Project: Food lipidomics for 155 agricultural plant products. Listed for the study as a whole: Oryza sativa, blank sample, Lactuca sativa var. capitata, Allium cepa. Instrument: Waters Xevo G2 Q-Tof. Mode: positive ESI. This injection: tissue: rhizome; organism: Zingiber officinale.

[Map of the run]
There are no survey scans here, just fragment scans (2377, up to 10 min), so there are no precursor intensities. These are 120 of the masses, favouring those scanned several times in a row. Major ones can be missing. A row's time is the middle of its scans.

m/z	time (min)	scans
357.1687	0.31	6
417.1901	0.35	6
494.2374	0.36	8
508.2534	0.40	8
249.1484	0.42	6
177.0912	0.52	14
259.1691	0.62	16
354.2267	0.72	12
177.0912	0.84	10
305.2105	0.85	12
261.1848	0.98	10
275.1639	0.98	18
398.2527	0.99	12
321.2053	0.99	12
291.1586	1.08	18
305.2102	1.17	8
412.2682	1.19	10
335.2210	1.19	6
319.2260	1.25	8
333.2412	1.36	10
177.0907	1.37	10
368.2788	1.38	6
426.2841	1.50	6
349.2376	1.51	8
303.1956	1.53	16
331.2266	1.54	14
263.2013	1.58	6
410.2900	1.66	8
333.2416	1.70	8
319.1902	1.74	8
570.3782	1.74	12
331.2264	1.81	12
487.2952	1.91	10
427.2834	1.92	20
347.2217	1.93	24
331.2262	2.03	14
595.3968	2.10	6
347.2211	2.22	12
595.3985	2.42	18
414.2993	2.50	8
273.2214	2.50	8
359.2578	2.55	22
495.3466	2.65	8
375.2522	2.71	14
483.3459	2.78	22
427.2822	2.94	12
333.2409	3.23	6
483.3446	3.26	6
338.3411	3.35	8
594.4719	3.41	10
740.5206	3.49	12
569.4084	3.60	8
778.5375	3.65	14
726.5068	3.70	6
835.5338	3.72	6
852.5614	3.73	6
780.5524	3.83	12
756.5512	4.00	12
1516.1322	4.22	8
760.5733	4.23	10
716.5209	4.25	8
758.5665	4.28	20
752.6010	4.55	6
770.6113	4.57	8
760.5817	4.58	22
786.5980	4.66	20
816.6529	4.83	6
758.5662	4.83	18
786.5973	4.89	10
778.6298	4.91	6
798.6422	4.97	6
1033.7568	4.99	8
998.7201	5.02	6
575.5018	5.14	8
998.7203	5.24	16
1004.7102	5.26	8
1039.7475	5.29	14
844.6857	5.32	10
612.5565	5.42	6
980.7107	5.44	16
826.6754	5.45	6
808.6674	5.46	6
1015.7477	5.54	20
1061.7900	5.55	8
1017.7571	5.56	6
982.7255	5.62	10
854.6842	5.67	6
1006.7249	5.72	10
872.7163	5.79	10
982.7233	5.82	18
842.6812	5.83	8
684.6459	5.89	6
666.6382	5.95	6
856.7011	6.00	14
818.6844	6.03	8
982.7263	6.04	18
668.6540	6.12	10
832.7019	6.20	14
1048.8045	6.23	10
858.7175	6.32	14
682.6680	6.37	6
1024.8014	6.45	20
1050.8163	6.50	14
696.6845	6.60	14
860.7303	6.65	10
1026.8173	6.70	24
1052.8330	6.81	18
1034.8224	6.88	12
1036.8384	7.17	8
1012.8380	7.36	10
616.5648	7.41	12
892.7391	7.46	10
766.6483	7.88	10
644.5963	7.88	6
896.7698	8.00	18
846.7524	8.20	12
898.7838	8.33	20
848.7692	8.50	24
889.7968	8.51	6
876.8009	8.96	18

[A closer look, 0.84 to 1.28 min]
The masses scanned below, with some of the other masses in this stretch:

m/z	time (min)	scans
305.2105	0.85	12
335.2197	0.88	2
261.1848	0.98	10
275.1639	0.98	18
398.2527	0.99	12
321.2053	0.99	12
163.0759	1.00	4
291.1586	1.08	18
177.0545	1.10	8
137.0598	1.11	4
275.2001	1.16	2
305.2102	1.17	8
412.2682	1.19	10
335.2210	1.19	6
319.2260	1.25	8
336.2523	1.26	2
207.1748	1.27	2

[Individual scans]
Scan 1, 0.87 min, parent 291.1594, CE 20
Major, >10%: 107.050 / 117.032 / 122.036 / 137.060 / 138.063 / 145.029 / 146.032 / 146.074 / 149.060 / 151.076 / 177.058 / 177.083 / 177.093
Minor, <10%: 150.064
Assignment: Ion C17H23O4+, likely [M+H]+ of C17H22O4; structure open. Estimated probability 0.85.
Ranked candidates for C17H22O4 [M+H]+: 44% [6]-Dehydrogingerdione, CCCCCC(=O)CC(=O)C=Cc1ccc(O)c(OC)c1; 5% COc1cc(C=CC(=O)CC(=O)CC(C)(C)C)ccc1O; 51% something else
Annotated peaks: m/z 107.050 C7H7O+ (C10H16O3 lost); m/z 117.032 C8H5O+ (C9H18O3 lost); m/z 137.060 C8H9O2+ (C9H14O2 lost); m/z 145.029 C9H5O2+ (C8H18O2 lost); m/z 149.060 C9H9O2+ (C8H14O2 lost); m/z 151.076 C9H11O2+ (C8H12O2 lost)

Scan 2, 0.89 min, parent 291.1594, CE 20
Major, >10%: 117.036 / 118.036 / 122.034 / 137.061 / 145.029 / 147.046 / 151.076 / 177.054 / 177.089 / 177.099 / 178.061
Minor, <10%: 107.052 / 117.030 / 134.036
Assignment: [M+H]+ of C17H22O4; best candidate, uncertain: [6]-Dehydrogingerdione, CCCCCC(=O)CC(=O)C=Cc1ccc(O)c(OC)c1. This scan alone may not settle the call. Estimated probability 0.61.
Ranked candidates for C17H22O4 [M+H]+: 61% [6]-Dehydrogingerdione, CCCCCC(=O)CC(=O)C=Cc1ccc(O)c(OC)c1; 39% something else
Annotated peaks: m/z 137.061 C8H9O2+ (C9H14O2 lost); m/z 145.029 C9H5O2+ (C8H18O2 lost); m/z 151.076 C9H11O2+ (C8H12O2 lost); m/z 177.054 C10H9O3+ (C7H14O lost)

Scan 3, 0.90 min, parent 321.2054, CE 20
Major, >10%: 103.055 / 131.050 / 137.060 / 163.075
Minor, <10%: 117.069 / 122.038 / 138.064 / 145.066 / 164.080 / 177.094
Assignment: Composition C19H29O4+; not identified further. Estimated probability 1.00.
Annotated peaks: m/z 103.055 C8H7+; m/z 131.050 C9H7O+ (C10H22O3 lost); m/z 137.060 C8H9O2+ (C11H20O2 lost); m/z 145.066 C10H9O+ (C9H20O3 lost); m/z 163.075 C10H11O2+ (C9H18O2 lost)

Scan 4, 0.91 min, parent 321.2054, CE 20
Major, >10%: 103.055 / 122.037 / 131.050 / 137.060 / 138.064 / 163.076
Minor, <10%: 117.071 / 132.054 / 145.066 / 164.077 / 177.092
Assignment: Composition C19H29O4+; not identified further. Estimated probability 1.00.
Annotated peaks: m/z 103.055 C8H7+; m/z 117.071 C9H9+; m/z 131.050 C9H7O+ (C10H22O3 lost); m/z 137.060 C8H9O2+ (C11H20O2 lost); m/z 145.066 C10H9O+ (C9H20O3 lost); m/z 163.076 C10H11O2+ (C9H18O2 lost); m/z 177.092 C11H13O2+ (C8H16O2 lost)

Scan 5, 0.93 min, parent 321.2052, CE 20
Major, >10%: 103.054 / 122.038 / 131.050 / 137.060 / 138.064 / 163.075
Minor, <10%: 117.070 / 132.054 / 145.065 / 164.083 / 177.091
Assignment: Composition C19H29O4+; not identified further. Estimated probability 1.00.
Annotated peaks: m/z 103.054 C8H7+; m/z 131.050 C9H7O+ (C10H22O3 lost); m/z 137.060 C8H9O2+ (C11H20O2 lost); m/z 145.065 C10H9O+ (C9H20O3 lost); m/z 163.075 C10H11O2+ (C9H18O2 lost); m/z 177.091 C11H13O2+ (C8H16O2 lost)

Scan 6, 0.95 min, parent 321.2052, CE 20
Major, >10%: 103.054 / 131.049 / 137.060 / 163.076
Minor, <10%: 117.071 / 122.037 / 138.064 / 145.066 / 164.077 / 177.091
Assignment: Composition C19H29O4+; not identified further. Estimated probability 1.00.
Annotated peaks: m/z 103.054 C8H7+; m/z 117.071 C9H9+; m/z 131.049 C9H7O+ (C10H22O3 lost); m/z 137.060 C8H9O2+ (C11H20O2 lost); m/z 163.076 C10H11O2+ (C9H18O2 lost); m/z 177.091 C11H13O2+ (C8H16O2 lost)

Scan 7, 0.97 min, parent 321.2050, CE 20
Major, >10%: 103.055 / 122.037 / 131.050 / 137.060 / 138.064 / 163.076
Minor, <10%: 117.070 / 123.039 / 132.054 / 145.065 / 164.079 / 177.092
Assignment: Composition C19H29O4+; not identified further. Estimated probability 1.00.
Annotated peaks: m/z 103.055 C8H7+; m/z 117.070 C9H9+; m/z 131.050 C9H7O+ (C10H22O3 lost); m/z 137.060 C8H9O2+ (C11H20O2 lost); m/z 145.065 C10H9O+ (C9H20O3 lost); m/z 163.076 C10H11O2+ (C9H18O2 lost); m/z 177.092 C11H13O2+ (C8H16O2 lost)

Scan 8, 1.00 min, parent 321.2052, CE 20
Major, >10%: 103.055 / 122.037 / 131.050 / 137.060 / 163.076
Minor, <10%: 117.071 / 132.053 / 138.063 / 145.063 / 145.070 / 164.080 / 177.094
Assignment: Composition C19H29O4+; not identified further. Estimated probability 1.00.
Annotated peaks: m/z 103.055 C8H7+; m/z 117.071 C9H9+; m/z 131.050 C9H7O+ (C10H22O3 lost); m/z 137.060 C8H9O2+ (C11H20O2 lost); m/z 163.076 C10H11O2+ (C9H18O2 lost)

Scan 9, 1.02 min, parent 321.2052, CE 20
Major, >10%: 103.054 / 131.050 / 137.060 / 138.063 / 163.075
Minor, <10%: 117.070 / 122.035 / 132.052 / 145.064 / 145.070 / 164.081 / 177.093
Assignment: Composition C19H29O4+; not identified further. Estimated probability 1.00.
Annotated peaks: m/z 103.054 C8H7+; m/z 117.070 C9H9+; m/z 131.050 C9H7O+ (C10H22O3 lost); m/z 137.060 C8H9O2+ (C11H20O2 lost); m/z 145.064 C10H9O+ (C9H20O3 lost); m/z 163.075 C10H11O2+ (C9H18O2 lost)

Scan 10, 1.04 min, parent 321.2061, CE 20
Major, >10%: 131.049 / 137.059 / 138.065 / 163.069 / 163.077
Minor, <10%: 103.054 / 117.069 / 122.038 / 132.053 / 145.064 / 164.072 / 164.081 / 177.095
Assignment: Composition C19H29O4+; not identified further. Estimated probability 1.00.
Annotated peaks: m/z 103.054 C8H7+; m/z 117.069 C9H9+; m/z 131.049 C9H7O+ (C10H22O3 lost); m/z 137.059 C8H9O2+ (C11H20O2 lost); m/z 145.064 C10H9O+ (C9H20O3 lost); m/z 163.077 C10H11O2+ (C9H18O2 lost)

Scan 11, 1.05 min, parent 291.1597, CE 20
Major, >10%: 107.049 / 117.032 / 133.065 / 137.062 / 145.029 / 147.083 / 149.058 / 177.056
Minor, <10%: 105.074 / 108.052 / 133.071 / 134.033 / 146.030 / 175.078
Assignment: [M+H]+ of C17H22O4; best candidate, uncertain: 1-Dehydro-[6]-gingerdione, CCCCCC(O)=CC(=O)C=Cc1ccc(O)c(OC)c1. This scan alone may not settle the call. Estimated probability 0.69.
Ranked candidates for C17H22O4 [M+H]+: 69% 1-Dehydro-[6]-gingerdione, CCCCCC(O)=CC(=O)C=Cc1ccc(O)c(OC)c1; 31% something else
Annotated peaks: m/z 107.049 C7H7O+ (C10H16O3 lost); m/z 133.065 C9H9O+ (C8H14O3 lost); m/z 145.029 C9H5O2+ (C8H18O2 lost); m/z 177.056 C10H9O3+ (C7H14O lost)

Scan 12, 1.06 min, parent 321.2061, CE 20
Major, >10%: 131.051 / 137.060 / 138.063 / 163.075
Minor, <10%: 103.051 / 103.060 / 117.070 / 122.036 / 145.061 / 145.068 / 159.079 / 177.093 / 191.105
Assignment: Composition C19H29O4+; not identified further. This scan alone may not settle the call. Estimated probability 0.94.
Annotated peaks: m/z 137.060 C8H9O2+ (C11H20O2 lost); m/z 163.075 C10H11O2+ (C9H18O2 lost)

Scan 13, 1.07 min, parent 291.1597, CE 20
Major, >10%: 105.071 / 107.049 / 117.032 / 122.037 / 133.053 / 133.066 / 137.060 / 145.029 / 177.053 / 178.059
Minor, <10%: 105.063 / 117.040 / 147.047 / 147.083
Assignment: [M+H]+ of C17H22O4; best candidate, uncertain: [6]-Dehydrogingerdione, CCCCCC(=O)CC(=O)C=Cc1ccc(O)c(OC)c1. Estimated probability 0.65.
Ranked candidates for C17H22O4 [M+H]+: 65% [6]-Dehydrogingerdione, CCCCCC(=O)CC(=O)C=Cc1ccc(O)c(OC)c1; 35% something else
Annotated peaks: m/z 105.071 C8H9+ (C9H14O4 lost); m/z 107.049 C7H7O+ (C10H16O3 lost); m/z 117.032 C8H5O+ (C9H18O3 lost); m/z 133.066 C9H9O+ (C8H14O3 lost); m/z 137.060 C8H9O2+ (C9H14O2 lost); m/z 145.029 C9H5O2+ (C8H18O2 lost); m/z 177.053 C10H9O3+ (C7H14O lost)

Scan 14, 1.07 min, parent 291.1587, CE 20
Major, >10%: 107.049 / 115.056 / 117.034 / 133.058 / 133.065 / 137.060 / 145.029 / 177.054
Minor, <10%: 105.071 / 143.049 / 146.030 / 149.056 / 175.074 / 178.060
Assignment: [M+H]+ of C17H22O4; best candidate, uncertain: [6]-Dehydrogingerdione, CCCCCC(=O)CC(=O)C=Cc1ccc(O)c(OC)c1. Estimated probability 0.65.
Ranked candidates for C17H22O4 [M+H]+: 65% [6]-Dehydrogingerdione, CCCCCC(=O)CC(=O)C=Cc1ccc(O)c(OC)c1; 35% something else
Annotated peaks: m/z 105.071 C8H9+ (C9H14O4 lost); m/z 107.049 C7H7O+ (C10H16O3 lost); m/z 117.034 C8H5O+ (C9H18O3 lost); m/z 133.065 C9H9O+ (C8H14O3 lost); m/z 137.060 C8H9O2+ (C9H14O2 lost); m/z 143.049 C10H7O+ (C7H16O3 lost); m/z 145.029 C9H5O2+ (C8H18O2 lost); m/z 175.074 C11H11O2+ (C6H12O2 lost); m/z 177.054 C10H9O3+ (C7H14O lost)

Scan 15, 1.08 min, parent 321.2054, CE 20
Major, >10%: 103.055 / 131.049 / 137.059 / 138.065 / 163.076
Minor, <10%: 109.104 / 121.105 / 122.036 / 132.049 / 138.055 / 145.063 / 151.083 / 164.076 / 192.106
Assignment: Composition C19H29O4+; not identified further. Estimated probability 1.00.
Annotated peaks: m/z 103.055 C8H7+; m/z 131.049 C9H7O+ (C10H22O3 lost); m/z 137.059 C8H9O2+ (C11H20O2 lost); m/z 163.076 C10H11O2+ (C9H18O2 lost)

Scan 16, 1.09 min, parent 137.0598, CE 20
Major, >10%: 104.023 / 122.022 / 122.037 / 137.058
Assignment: Ion formula probably C8H9O2+. Estimated probability 0.89.
Ranked candidates for C8H8O2 [M+H]+: 7% 5-methyl-2H-furo[2,3-c]pyran, CC1=CC2=CCOC2=CO1; 4% 2,7-dimethyl-6-oxabicyclo[3.1.1]hepta-1,3,5(7)-trien-3-ol, Cc1c(O)cc2c(C)c1O2; 3% 7-methyl-2H-furo[2,3-c]pyran, CC1=C2OCC=C2C=CO1; 86% something else

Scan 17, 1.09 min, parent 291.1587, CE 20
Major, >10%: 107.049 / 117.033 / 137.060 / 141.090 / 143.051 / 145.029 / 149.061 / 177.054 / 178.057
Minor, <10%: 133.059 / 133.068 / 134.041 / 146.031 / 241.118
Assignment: [M+H]+ of C17H22O4, probably 1-Dehydro-[6]-gingerdione, CCCCCC(O)=CC(=O)C=Cc1ccc(O)c(OC)c1. Estimated probability 0.72.
Ranked candidates for C17H22O4 [M+H]+: 72% 1-Dehydro-[6]-gingerdione, CCCCCC(O)=CC(=O)C=Cc1ccc(O)c(OC)c1; 28% something else
Annotated peaks: m/z 107.049 C7H7O+ (C10H16O3 lost); m/z 117.033 C8H5O+ (C9H18O3 lost); m/z 137.060 C8H9O2+ (C9H14O2 lost); m/z 141.090 C8H13O2+ from *C(=O)C=C(O)CCCCC; m/z 143.051 C10H7O+ (C7H16O3 lost); m/z 145.029 C9H5O2+ (C8H18O2 lost); m/z 149.061 C9H9O2+ from *C=Cc1ccc(O)c(OC)c1; m/z 177.054 C10H9O3+ feruloyl acylium

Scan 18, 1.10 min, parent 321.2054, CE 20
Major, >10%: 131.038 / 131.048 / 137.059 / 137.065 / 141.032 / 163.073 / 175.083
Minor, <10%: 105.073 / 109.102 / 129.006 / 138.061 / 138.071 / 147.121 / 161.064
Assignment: Ion formula probably C19H29O4+. Estimated probability 0.80.
Annotated peaks: m/z 109.102 C8H13+; m/z 131.048 C9H7O+ (C10H22O3 lost); m/z 137.059 C8H9O2+ (C11H20O2 lost)

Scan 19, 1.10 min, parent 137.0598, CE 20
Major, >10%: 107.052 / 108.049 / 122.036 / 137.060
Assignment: Ion formula probably C8H9O2+. Estimated probability 0.83.
Ranked candidates for C8H8O2 [M+H]+: 8% 2,3-dimethoxycyclohexa-1,3-dien-5-yne, COc1cc#ccc1OC; 4% 1,4-dimethoxycyclohexa-1,3-dien-5-yne, COc1c#cc(OC)cc1; 4% 4-(methoxymethylidene)cyclohexa-2,5-dien-1-one, COC=C1C=CC(=O)C=C1; 84% something else

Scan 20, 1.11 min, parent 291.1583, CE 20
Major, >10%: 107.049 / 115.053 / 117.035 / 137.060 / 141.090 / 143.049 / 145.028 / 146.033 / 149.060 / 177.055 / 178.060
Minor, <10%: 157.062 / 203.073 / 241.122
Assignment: [M+H]+ of C17H22O4, probably 1-Dehydro-[6]-gingerdione, CCCCCC(O)=CC(=O)C=Cc1ccc(O)c(OC)c1. Estimated probability 0.72.
Ranked candidates for C17H22O4 [M+H]+: 72% 1-Dehydro-[6]-gingerdione, CCCCCC(O)=CC(=O)C=Cc1ccc(O)c(OC)c1; 28% something else
Annotated peaks: m/z 107.049 C7H7O+ (C10H16O3 lost); m/z 115.053 C9H7+ (C8H16O4 lost); m/z 117.035 C8H5O+ (C9H18O3 lost); m/z 137.060 C8H9O2+ (C9H14O2 lost); m/z 141.090 C8H13O2+ from *C(=O)C=C(O)CCCCC; m/z 143.049 C10H7O+ (C7H16O3 lost); m/z 145.028 C9H5O2+ (C8H18O2 lost); m/z 149.060 C9H9O2+ from *C=Cc1ccc(O)c(OC)c1; m/z 177.055 C10H9O3+ feruloyl acylium; m/z 241.122 C16H17O2+

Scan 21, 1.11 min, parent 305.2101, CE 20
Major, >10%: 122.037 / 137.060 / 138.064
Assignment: Composition C19H29O3+; not identified further. Estimated probability 1.00.
Ranked candidates for C19H28O3 [M+H]+: 20% [8]-Shogaol, CCCCCCCC=CC(=O)CCc1ccc(O)c(OC)c1; 7% 1-(4-hydroxy-3-methoxyphenyl)-10-methylundec-8-en-3-one, COc1cc(CCC(=O)CCCCC=CC(C)C)ccc1O; 73% something else
Annotated peaks: m/z 137.060 C8H9O2+ (C11H20O lost)

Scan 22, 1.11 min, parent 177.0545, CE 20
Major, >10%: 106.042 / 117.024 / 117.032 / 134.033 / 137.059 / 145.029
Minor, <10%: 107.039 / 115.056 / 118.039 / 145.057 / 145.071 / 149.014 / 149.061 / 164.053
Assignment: Composition C10H9O3+; not identified further. Possibly formed in the source. Estimated probability 0.98.
Annotated peaks: m/z 117.032 C8H5O+ (C2H4O2 lost); m/z 145.029 C9H5O2+ (CH4O lost); m/z 149.061 C9H9O2+ (CO lost)

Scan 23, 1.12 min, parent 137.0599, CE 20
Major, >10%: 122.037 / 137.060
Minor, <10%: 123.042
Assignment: Ion formula probably C8H9O2+. This scan alone may not settle the call. Estimated probability 0.87.
Ranked candidates for C8H8O2 [M+H]+: 11% 5-methyl-2H-furo[2,3-c]pyran, CC1=CC2=CCOC2=CO1; 3% 2,7-dimethyl-6-oxabicyclo[3.1.1]hepta-1,3,5(7)-trien-3-ol, Cc1c(O)cc2c(C)c1O2; 3% 7-methyl-2H-furo[2,3-c]pyran, CC1=C2OCC=C2C=CO1; 83% something else

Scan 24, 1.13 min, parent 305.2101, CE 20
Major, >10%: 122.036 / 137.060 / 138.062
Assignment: Composition C19H29O3+; not identified further. Estimated probability 1.00.
Ranked candidates for C19H28O3 [M+H]+: 20% [8]-Shogaol, CCCCCCCC=CC(=O)CCc1ccc(O)c(OC)c1; 7% 1-(4-hydroxy-3-methoxyphenyl)-10-methylundec-8-en-3-one, COc1cc(CCC(=O)CCCCC=CC(C)C)ccc1O; 73% something else
Annotated peaks: m/z 137.060 C8H9O2+ (C11H20O lost)

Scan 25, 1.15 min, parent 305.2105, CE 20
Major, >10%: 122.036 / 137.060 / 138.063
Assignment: Composition C19H29O3+; not identified further. Estimated probability 1.00.
Ranked candidates for C19H28O3 [M+H]+: 20% [8]-Shogaol, CCCCCCCC=CC(=O)CCc1ccc(O)c(OC)c1; 7% 1-(4-hydroxy-3-methoxyphenyl)-10-methylundec-8-en-3-one, COc1cc(CCC(=O)CCCCC=CC(C)C)ccc1O; 73% something else
Annotated peaks: m/z 137.060 C8H9O2+ (C11H20O lost)

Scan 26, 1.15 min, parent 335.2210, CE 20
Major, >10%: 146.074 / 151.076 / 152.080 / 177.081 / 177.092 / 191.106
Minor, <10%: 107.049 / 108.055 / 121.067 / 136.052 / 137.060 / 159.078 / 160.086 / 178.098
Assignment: Composition C20H31O4+; not identified further. Estimated probability 1.00.
Annotated peaks: m/z 107.049 C7H7O+; m/z 137.060 C8H9O2+ (C12H22O2 lost); m/z 151.076 C9H11O2+ (C11H20O2 lost); m/z 177.092 C11H13O2+ (C9H18O2 lost); m/z 191.106 C12H15O2+ (C8H16O2 lost)

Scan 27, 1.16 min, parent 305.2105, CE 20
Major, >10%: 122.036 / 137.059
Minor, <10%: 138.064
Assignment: Composition C19H29O3+; not identified further. Estimated probability 1.00.
Ranked candidates for C19H28O3 [M+H]+: 20% [8]-Shogaol, CCCCCCCC=CC(=O)CCc1ccc(O)c(OC)c1; 7% 1-(4-hydroxy-3-methoxyphenyl)-10-methylundec-8-en-3-one, COc1cc(CCC(=O)CCCCC=CC(C)C)ccc1O; 73% something else
Annotated peaks: m/z 137.059 C8H9O2+ (C11H20O lost)

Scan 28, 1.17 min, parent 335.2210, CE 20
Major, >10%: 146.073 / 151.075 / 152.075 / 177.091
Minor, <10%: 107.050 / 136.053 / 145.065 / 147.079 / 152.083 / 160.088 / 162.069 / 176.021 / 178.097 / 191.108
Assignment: Composition C20H31O4+; not identified further. Estimated probability 1.00.
Annotated peaks: m/z 107.050 C7H7O+; m/z 145.065 C10H9O+ (C10H22O3 lost); m/z 151.075 C9H11O2+ (C11H20O2 lost); m/z 177.091 C11H13O2+ (C9H18O2 lost); m/z 191.108 C12H15O2+ (C8H16O2 lost)

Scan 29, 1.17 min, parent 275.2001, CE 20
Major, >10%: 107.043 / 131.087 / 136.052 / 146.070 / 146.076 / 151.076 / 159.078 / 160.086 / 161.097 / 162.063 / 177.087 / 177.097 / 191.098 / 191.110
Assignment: Ion formula probably C18H27O2+. This scan alone may not settle the call. Some main peaks are unassigned, so the spectrum may be mixed.

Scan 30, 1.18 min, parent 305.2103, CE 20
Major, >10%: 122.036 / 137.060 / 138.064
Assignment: Composition C19H29O3+; not identified further. Estimated probability 1.00.
Ranked candidates for C19H28O3 [M+H]+: 20% [8]-Shogaol, CCCCCCCC=CC(=O)CCc1ccc(O)c(OC)c1; 7% 1-(4-hydroxy-3-methoxyphenyl)-10-methylundec-8-en-3-one, COc1cc(CCC(=O)CCCCC=CC(C)C)ccc1O; 73% something else
Annotated peaks: m/z 137.060 C8H9O2+ (C11H20O lost)

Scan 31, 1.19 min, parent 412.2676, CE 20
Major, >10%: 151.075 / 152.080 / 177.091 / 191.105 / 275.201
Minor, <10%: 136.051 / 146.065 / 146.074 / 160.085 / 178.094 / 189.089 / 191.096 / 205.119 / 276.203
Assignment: Likely CCCCCC(CC(CCc1ccc(OC)c(OC)c1)OC(C)=O)OC(C)=O or a close isomer (C22H34O6, [M+NH4]+). Estimated probability 0.75.
Annotated peaks: m/z 151.075 C9H11O2+; m/z 177.091 C11H13O2+; m/z 191.105 C12H15O2+; m/z 275.201 C18H27O2+ (C4H11NO4 lost)

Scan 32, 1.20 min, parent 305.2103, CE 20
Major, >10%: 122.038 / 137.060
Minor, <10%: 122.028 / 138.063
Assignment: Composition C19H29O3+; not identified further. Estimated probability 1.00.
Ranked candidates for C19H28O3 [M+H]+: 20% [8]-Shogaol, CCCCCCCC=CC(=O)CCc1ccc(O)c(OC)c1; 7% 1-(4-hydroxy-3-methoxyphenyl)-10-methylundec-8-en-3-one, COc1cc(CCC(=O)CCCCC=CC(C)C)ccc1O; 73% something else
Annotated peaks: m/z 137.060 C8H9O2+ (C11H20O lost)

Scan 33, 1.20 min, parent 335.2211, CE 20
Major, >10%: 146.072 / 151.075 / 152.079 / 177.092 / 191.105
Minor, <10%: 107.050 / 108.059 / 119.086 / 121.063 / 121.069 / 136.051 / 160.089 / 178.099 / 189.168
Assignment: Composition C20H31O4+; not identified further. Estimated probability 1.00.
Annotated peaks: m/z 107.050 C7H7O+; m/z 119.086 C9H11+; m/z 151.075 C9H11O2+ (C11H20O2 lost); m/z 177.092 C11H13O2+ (C9H18O2 lost); m/z 191.105 C12H15O2+ (C8H16O2 lost)

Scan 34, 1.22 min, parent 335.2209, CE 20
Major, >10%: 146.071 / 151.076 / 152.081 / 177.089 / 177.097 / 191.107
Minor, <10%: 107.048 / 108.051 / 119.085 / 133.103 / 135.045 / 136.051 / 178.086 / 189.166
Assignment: Composition C20H31O4+; not identified further. Estimated probability 1.00.
Annotated peaks: m/z 107.048 C7H7O+; m/z 119.085 C9H11+; m/z 133.103 C10H13+; m/z 135.045 C8H7O2+; m/z 151.076 C9H11O2+ (C11H20O2 lost); m/z 191.107 C12H15O2+ (C8H16O2 lost)

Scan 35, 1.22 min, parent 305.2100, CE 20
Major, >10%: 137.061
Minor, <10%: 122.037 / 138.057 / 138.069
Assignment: Composition C19H29O3+; not identified further. Estimated probability 1.00.
Ranked candidates for C19H28O3 [M+H]+: 20% [8]-Shogaol, CCCCCCCC=CC(=O)CCc1ccc(O)c(OC)c1; 7% 1-(4-hydroxy-3-methoxyphenyl)-10-methylundec-8-en-3-one, COc1cc(CCC(=O)CCCCC=CC(C)C)ccc1O; 73% something else
Annotated peaks: m/z 137.061 C8H9O2+ (C11H20O lost)

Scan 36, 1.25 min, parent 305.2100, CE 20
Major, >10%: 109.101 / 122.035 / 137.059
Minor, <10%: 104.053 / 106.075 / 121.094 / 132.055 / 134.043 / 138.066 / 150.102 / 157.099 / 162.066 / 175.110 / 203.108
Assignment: Composition C19H29O3+; not identified further. Estimated probability 1.00.
Ranked candidates for C19H28O3 [M+H]+: 20% [8]-Shogaol, CCCCCCCC=CC(=O)CCc1ccc(O)c(OC)c1; 7% 1-(4-hydroxy-3-methoxyphenyl)-10-methylundec-8-en-3-one, COc1cc(CCC(=O)CCCCC=CC(C)C)ccc1O; 73% something else
Annotated peaks: m/z 109.101 C8H13+ (C11H16O3 lost); m/z 137.059 C8H9O2+ (C11H20O lost); m/z 175.110 C12H15O+ (C7H14O2 lost)

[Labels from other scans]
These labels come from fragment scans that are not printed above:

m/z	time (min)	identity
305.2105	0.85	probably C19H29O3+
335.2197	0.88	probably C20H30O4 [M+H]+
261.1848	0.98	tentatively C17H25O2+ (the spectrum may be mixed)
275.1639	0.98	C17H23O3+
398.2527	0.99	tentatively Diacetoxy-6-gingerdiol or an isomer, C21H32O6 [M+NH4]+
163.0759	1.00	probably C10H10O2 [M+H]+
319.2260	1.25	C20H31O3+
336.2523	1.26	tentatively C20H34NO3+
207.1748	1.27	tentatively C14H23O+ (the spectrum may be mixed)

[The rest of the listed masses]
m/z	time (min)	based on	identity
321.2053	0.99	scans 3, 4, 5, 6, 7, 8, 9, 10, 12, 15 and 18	C19H29O4+
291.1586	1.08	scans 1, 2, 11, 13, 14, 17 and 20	likely 1-Dehydro-[6]-gingerdione, C17H22O4 [M+H]+
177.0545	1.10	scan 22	C10H9O3+
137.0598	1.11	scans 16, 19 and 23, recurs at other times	tentatively C8H9O2+ (perhaps background, or a peak's tail)
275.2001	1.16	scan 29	tentatively C18H27O2+ (the spectrum may be mixed)
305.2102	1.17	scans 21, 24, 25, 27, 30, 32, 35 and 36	C19H29O3+
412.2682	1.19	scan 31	likely CCCCCC(CC(CCc1ccc(OC)c(OC)c1)OC(C)=O)OC(C)=O or an isomer, C22H34O6 [M+NH4]+
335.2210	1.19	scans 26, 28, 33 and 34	C20H31O4+